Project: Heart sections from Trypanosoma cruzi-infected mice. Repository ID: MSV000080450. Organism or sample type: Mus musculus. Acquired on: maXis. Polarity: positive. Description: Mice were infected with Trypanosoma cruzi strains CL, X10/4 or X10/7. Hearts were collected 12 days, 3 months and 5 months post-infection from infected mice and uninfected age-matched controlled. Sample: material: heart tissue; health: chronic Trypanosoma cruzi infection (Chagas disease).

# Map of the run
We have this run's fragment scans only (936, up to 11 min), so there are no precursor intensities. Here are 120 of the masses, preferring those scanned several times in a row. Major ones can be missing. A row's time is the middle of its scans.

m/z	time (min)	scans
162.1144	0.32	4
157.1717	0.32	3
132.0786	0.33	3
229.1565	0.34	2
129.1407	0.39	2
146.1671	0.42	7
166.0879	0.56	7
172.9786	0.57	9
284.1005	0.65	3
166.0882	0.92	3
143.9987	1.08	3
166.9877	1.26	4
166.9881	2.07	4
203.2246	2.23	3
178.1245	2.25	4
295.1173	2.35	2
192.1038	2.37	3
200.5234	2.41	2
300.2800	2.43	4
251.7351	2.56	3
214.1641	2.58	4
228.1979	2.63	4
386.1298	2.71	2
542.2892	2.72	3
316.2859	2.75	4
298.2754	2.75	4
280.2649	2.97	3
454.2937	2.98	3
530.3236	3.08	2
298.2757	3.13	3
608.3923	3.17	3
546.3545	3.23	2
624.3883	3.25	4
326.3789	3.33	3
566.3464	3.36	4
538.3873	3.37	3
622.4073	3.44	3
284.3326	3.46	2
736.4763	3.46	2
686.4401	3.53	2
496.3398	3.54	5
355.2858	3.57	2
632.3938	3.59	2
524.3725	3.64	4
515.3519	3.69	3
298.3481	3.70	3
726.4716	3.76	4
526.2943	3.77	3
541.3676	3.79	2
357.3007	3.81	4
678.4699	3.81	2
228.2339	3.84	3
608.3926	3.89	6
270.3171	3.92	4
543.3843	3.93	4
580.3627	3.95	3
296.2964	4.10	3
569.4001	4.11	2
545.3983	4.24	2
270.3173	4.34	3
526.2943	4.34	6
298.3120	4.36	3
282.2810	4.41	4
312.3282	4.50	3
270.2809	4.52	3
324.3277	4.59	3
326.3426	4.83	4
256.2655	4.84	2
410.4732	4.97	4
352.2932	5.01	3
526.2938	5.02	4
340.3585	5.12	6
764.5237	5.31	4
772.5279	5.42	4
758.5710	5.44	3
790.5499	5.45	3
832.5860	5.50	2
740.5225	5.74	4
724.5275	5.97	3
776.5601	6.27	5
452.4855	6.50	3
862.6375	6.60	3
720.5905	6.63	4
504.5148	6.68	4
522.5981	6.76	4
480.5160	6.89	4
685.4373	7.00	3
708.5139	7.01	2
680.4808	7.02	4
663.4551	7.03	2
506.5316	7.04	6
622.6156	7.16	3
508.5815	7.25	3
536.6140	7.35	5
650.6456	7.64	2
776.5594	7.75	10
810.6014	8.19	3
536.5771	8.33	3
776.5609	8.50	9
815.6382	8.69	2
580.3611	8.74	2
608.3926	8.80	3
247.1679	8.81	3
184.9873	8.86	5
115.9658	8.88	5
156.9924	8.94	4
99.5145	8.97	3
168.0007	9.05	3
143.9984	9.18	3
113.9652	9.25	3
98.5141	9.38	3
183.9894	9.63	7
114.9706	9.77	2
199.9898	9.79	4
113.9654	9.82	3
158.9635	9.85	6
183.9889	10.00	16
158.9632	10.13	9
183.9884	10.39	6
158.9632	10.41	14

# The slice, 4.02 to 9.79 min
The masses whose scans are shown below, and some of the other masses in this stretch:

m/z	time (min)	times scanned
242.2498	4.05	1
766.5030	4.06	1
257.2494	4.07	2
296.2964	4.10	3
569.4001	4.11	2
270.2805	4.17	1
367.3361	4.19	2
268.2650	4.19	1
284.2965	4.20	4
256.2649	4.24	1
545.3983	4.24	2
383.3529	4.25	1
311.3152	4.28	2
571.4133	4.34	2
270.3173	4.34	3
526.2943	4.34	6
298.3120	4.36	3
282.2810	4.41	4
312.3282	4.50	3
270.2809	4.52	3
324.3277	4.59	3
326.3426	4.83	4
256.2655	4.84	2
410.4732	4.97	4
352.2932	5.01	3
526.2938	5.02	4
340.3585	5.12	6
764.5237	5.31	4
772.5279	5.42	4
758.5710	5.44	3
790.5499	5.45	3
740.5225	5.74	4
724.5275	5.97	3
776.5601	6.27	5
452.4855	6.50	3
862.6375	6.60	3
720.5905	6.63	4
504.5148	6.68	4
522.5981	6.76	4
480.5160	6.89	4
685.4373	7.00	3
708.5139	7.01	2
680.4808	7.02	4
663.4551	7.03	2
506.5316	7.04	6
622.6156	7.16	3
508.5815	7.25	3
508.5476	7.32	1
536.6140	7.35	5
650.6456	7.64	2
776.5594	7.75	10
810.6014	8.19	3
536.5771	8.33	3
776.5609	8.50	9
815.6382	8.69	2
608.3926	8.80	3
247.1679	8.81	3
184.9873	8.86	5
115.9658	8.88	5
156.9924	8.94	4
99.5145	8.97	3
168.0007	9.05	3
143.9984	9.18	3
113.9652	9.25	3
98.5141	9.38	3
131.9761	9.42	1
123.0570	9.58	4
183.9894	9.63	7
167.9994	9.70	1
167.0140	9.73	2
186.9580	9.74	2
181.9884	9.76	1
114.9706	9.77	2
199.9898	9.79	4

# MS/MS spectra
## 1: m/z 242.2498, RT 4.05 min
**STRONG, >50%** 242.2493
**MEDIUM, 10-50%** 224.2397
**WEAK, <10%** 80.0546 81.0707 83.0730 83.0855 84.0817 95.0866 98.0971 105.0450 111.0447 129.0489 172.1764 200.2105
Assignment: Best ion formula, uncertain: C15H32NO+. A better scan would help confirm this. Confidence 0.71.
Annotated peaks: 81.0707 C6H9+ | 83.0855 C6H11+ | 84.0817 C5H10N+ | 95.0866 C7H11+ | 98.0971 C6H12N+ | 224.2397 C15H30N+ (H2O lost) | 242.2493 C15H32NO+ (precursor)

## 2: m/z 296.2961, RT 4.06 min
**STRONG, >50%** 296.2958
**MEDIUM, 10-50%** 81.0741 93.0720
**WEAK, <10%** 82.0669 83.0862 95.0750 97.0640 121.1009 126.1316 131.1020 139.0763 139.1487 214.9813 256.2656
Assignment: Best ion formula, uncertain: C19H38NO+. A better scan would help confirm this.

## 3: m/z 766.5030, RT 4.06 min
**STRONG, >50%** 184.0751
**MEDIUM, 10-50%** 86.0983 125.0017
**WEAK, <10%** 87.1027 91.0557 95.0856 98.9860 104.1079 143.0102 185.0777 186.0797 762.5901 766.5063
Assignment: A weak lead: PC 34:6;O, C42H72NO9P, [M+H]+. Confidence 0.67.

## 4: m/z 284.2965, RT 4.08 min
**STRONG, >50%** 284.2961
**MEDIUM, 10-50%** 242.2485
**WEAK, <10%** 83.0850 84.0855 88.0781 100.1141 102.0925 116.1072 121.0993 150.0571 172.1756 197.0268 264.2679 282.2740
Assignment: Ion C18H38NO+, likely [M+H]+ of C18H37NO; structure open.

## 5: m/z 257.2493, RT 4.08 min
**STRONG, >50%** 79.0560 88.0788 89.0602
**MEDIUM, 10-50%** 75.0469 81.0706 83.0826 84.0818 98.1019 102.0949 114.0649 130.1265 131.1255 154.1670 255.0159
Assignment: Small ions: 89.0602 C4H9O2+. Possible markers: 89.0602 (polyethylene glycol unit). No confident formula. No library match.

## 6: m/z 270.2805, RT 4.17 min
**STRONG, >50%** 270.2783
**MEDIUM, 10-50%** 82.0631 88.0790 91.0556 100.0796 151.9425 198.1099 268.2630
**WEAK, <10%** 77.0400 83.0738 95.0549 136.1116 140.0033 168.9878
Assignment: Best ion formula, uncertain: C17H36NO+. A better scan would help confirm this.

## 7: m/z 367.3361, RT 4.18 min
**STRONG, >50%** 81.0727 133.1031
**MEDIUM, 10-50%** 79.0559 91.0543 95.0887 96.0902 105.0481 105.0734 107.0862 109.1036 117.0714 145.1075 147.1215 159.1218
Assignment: Best ion formula, uncertain: C27H43+. Some main peaks are unassigned, so the spectrum may be mixed.

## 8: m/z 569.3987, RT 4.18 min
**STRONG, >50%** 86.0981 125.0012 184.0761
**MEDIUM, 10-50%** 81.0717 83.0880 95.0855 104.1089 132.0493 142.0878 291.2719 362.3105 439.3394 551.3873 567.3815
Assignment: Precursor loses H2O to 551.3873. Small ions: 142.0878 C7H12NO2+, 86.0981 C5H12N+. No confident formula. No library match.

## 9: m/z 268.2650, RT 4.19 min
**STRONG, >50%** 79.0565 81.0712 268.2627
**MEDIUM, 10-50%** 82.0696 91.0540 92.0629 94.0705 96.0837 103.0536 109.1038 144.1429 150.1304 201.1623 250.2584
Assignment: Small ions: 81.0712 C6H9+. No confident formula. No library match.

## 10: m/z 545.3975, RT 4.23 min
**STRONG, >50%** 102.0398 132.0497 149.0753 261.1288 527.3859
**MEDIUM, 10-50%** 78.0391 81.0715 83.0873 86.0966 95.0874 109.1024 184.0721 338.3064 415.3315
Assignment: Precursor loses H2O to 527.3859. Small ions: 109.1024 C8H13+, 86.0966 C5H12N+, 83.0873 C6H11+, 81.0715 C6H9+. No confident formula. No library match.

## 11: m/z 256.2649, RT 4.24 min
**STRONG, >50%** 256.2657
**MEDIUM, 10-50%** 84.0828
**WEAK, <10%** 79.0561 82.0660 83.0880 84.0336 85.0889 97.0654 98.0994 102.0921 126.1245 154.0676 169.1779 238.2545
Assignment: Best ion formula, uncertain: C16H34NO+. A better scan would help confirm this.

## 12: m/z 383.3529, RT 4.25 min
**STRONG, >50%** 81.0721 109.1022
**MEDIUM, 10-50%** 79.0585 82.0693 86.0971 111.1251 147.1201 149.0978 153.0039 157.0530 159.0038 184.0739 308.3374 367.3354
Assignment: Small ions: 109.1022 C8H13+, 86.0971 C5H12N+. No confident formula. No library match.

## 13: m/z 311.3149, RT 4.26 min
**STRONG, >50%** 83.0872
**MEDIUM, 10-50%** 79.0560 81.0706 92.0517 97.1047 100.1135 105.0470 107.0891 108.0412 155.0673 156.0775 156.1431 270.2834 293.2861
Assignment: Small ions: 100.1135 C6H14N+, 83.0872 C6H11+, 81.0706 C6H9+. No confident formula. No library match.

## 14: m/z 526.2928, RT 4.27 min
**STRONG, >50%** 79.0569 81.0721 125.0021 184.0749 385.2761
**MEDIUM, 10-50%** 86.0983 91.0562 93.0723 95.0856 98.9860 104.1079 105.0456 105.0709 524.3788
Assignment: Best ion formula, uncertain: C27H45NO7P+. Confidence 0.52.
Annotated peaks: 95.0856 C7H11+ | 98.9860 H4O4P+ | 104.1079 C5H14NO+ | 105.0709 C8H9+ | 385.2761 C25H37O3+

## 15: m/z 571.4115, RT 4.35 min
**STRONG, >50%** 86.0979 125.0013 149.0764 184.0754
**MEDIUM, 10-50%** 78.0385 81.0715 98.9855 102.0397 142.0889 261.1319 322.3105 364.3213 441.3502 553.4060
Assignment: Small ions: 86.0979 C5H12N+, 81.0715 C6H9+. No confident formula. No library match.

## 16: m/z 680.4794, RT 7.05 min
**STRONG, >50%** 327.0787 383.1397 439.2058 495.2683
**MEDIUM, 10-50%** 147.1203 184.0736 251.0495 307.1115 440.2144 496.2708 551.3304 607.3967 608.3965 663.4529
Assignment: Tentatively Tris(2,4-di-tert-butylphenyl)phosphate, CC(C)(C)c1ccc(OP(=O)(Oc2ccc(C(C)(C)C)cc2C(C)(C)C)Oc2ccc(C(C)(C)C)cc2C(C)(C)C)c(C(C)(C)C)c1 (C42H63O4P, [M+NH4]+). Confidence 0.69. Class: Organic phosphoric acids and derivatives.
Annotated peaks: 184.0736 C5H15NO4P+ | 383.1397 C22H24O4P+ | 439.2058 C26H32O4P+ | 495.2683 C30H40O4P+ | 551.3304 C34H48O4P+ | 607.3967 C38H56O4P+ (C4H11N lost) | 663.4529 C42H64O4P+ (NH3 lost)
Chance of each structure for C42H63O4P [M+NH4]+: Tris(2,4-di-tert-butylphenyl)phosphate, CC(C)(C)c1ccc(OP(=O)(Oc2ccc(C(C)(C)C)cc2C(C)(C)C)Oc2ccc(C(C)(C)C)cc2C(C)(C)C)c(C(C)(C)C)c1, p=0.69 | none of these, p=0.31

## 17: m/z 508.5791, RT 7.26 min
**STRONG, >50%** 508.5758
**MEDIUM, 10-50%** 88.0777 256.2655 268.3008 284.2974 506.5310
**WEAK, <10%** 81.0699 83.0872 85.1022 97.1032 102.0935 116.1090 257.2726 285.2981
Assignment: Small ions: 85.1022 C6H13+, 83.0872 C6H11+. No confident formula. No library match.

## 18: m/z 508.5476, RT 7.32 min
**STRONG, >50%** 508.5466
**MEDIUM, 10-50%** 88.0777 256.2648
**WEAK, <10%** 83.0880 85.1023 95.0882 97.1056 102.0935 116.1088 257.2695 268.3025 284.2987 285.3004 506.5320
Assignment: [M+H]+ of C34H69NO; a weak lead is N-octadecylhexadecanamide, CCCCCCCCCCCCCCCCCCNC(=O)CCCCCCCCCCCCCCC or something close to it.

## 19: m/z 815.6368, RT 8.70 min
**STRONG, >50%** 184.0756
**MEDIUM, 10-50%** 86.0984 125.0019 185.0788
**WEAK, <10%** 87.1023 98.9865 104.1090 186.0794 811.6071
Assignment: A weak lead: PC 38:2, C46H88NO8P, [M+H]+. The selected precursor is its M+1 isotope peak. Confidence 0.54.

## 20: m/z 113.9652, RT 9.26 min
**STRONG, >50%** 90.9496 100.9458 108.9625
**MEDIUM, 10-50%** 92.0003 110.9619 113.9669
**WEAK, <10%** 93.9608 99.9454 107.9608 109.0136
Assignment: Likely iron adduct ion: FeC2H4NO+. Confidence 0.96.

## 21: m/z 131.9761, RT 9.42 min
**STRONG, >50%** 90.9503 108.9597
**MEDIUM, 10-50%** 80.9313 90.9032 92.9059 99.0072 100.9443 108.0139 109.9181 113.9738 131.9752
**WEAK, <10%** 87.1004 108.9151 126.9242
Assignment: Likely inorganic or metal-containing ion. A better scan would help confirm this. Confidence 0.78.

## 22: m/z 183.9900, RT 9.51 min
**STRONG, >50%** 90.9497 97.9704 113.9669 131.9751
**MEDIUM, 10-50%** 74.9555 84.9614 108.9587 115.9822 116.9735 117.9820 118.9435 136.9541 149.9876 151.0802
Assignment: Likely inorganic or metal-containing ion. Confidence 0.80.

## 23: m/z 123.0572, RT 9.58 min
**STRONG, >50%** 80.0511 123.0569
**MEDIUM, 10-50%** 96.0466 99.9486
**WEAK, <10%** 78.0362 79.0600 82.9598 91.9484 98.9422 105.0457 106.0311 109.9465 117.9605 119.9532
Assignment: Precursor loses HCN to 96.0466, HNCO to 80.0511. Small ions: 80.0511 C5H6N+. No confident formula. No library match.

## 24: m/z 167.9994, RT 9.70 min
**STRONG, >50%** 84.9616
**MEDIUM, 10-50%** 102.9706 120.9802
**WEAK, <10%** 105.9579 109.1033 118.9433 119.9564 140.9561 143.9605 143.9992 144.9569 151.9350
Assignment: Likely inorganic or metal-containing ion. Confidence 0.80.

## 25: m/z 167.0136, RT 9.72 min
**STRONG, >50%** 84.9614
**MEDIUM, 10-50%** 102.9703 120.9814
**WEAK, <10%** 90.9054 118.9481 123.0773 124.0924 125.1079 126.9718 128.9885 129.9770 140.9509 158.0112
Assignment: Likely inorganic or metal-containing ion. Confidence 0.80.

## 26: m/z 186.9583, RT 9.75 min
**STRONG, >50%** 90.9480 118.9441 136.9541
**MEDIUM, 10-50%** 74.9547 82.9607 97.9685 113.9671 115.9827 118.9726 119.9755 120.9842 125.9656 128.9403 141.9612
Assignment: Likely inorganic or metal-containing ion. Confidence 0.80.

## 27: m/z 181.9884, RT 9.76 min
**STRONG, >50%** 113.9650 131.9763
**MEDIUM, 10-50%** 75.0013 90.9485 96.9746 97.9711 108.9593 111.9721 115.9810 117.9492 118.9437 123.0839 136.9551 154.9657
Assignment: Likely inorganic or metal-containing ion. Confidence 0.80.

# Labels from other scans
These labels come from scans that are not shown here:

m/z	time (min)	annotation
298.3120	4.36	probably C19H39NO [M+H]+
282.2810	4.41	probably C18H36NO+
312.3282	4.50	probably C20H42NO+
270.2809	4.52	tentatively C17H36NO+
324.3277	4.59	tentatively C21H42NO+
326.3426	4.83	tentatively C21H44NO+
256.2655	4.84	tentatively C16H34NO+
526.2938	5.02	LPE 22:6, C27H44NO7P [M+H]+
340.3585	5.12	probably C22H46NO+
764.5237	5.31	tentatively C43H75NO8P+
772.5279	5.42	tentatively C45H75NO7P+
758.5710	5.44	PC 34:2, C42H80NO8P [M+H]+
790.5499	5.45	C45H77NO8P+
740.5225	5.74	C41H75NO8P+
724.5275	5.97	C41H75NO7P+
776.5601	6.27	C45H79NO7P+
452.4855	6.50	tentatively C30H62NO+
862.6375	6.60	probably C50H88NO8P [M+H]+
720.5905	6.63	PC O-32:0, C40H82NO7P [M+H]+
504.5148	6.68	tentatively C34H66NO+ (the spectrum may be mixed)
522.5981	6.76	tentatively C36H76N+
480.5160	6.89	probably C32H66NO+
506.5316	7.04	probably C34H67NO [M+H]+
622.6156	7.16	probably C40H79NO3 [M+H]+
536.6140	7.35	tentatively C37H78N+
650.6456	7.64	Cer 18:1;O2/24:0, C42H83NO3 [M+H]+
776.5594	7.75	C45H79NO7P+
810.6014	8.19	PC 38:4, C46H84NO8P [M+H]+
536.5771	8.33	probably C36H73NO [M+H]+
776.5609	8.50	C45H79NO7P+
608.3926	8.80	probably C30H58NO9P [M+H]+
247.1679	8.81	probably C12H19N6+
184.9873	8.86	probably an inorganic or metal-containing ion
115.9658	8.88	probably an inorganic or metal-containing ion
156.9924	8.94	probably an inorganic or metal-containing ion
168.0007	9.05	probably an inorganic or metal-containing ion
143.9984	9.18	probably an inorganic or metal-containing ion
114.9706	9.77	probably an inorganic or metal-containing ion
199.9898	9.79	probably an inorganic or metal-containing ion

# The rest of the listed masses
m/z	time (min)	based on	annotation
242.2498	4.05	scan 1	tentatively C15H32NO+
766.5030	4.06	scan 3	tentatively PC 34:6;O, C42H72NO9P [M+H]+
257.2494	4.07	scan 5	unassigned
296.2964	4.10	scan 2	tentatively C19H38NO+
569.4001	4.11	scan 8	unassigned
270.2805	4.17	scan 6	tentatively C17H36NO+
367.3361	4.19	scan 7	tentatively C27H43+ (the spectrum may be mixed)
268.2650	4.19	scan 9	unassigned
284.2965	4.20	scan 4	probably C18H37NO [M+H]+
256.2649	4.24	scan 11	tentatively C16H34NO+
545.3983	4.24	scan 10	unassigned
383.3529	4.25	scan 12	unassigned
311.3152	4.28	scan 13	unassigned
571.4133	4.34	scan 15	unassigned
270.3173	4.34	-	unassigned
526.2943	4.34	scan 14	tentatively C27H45NO7P+
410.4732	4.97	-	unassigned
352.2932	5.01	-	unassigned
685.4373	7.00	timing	probably [M+Na]+ of the molecule that gives 680.4808 (tentatively Tris(2,4-di-tert-butylphenyl)phosphate), usually a lab contaminant
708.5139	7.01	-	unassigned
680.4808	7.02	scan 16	tentatively Tris(2,4-di-tert-butylphenyl)phosphate, C42H63O4P [M+NH4]+, usually a lab contaminant
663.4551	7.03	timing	probably [M+H]+ of the molecule that gives 680.4808 (tentatively Tris(2,4-di-tert-butylphenyl)phosphate), usually a lab contaminant
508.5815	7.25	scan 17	unassigned
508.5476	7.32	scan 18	tentatively N-octadecylhexadecanamide or an isomer, C34H69NO [M+H]+
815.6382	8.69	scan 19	perhaps an isotope peak of C46H89NO8P+
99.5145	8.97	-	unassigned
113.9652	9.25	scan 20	probably an iron adduct ion
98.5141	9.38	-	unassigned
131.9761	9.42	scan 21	probably an inorganic or metal-containing ion
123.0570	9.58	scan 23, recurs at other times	unassigned (perhaps background, or a peak's tail)
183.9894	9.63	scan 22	probably an inorganic or metal-containing ion
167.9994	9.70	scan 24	probably an inorganic or metal-containing ion
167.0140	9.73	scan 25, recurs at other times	probably an inorganic or metal-containing ion (perhaps background, or a peak's tail)
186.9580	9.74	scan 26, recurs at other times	probably an inorganic or metal-containing ion (perhaps background, or a peak's tail)
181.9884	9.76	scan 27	probably an inorganic or metal-containing ion

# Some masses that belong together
- At 7.02 min, 3 masses probably come from one molecule, tentatively Tris(2,4-di-tert-butylphenyl)phosphate (C42H63O4P), usually a lab contaminant: 680.4808 [M+NH4]+, 663.4551 [M+H]+ and 685.4373 [M+Na]+.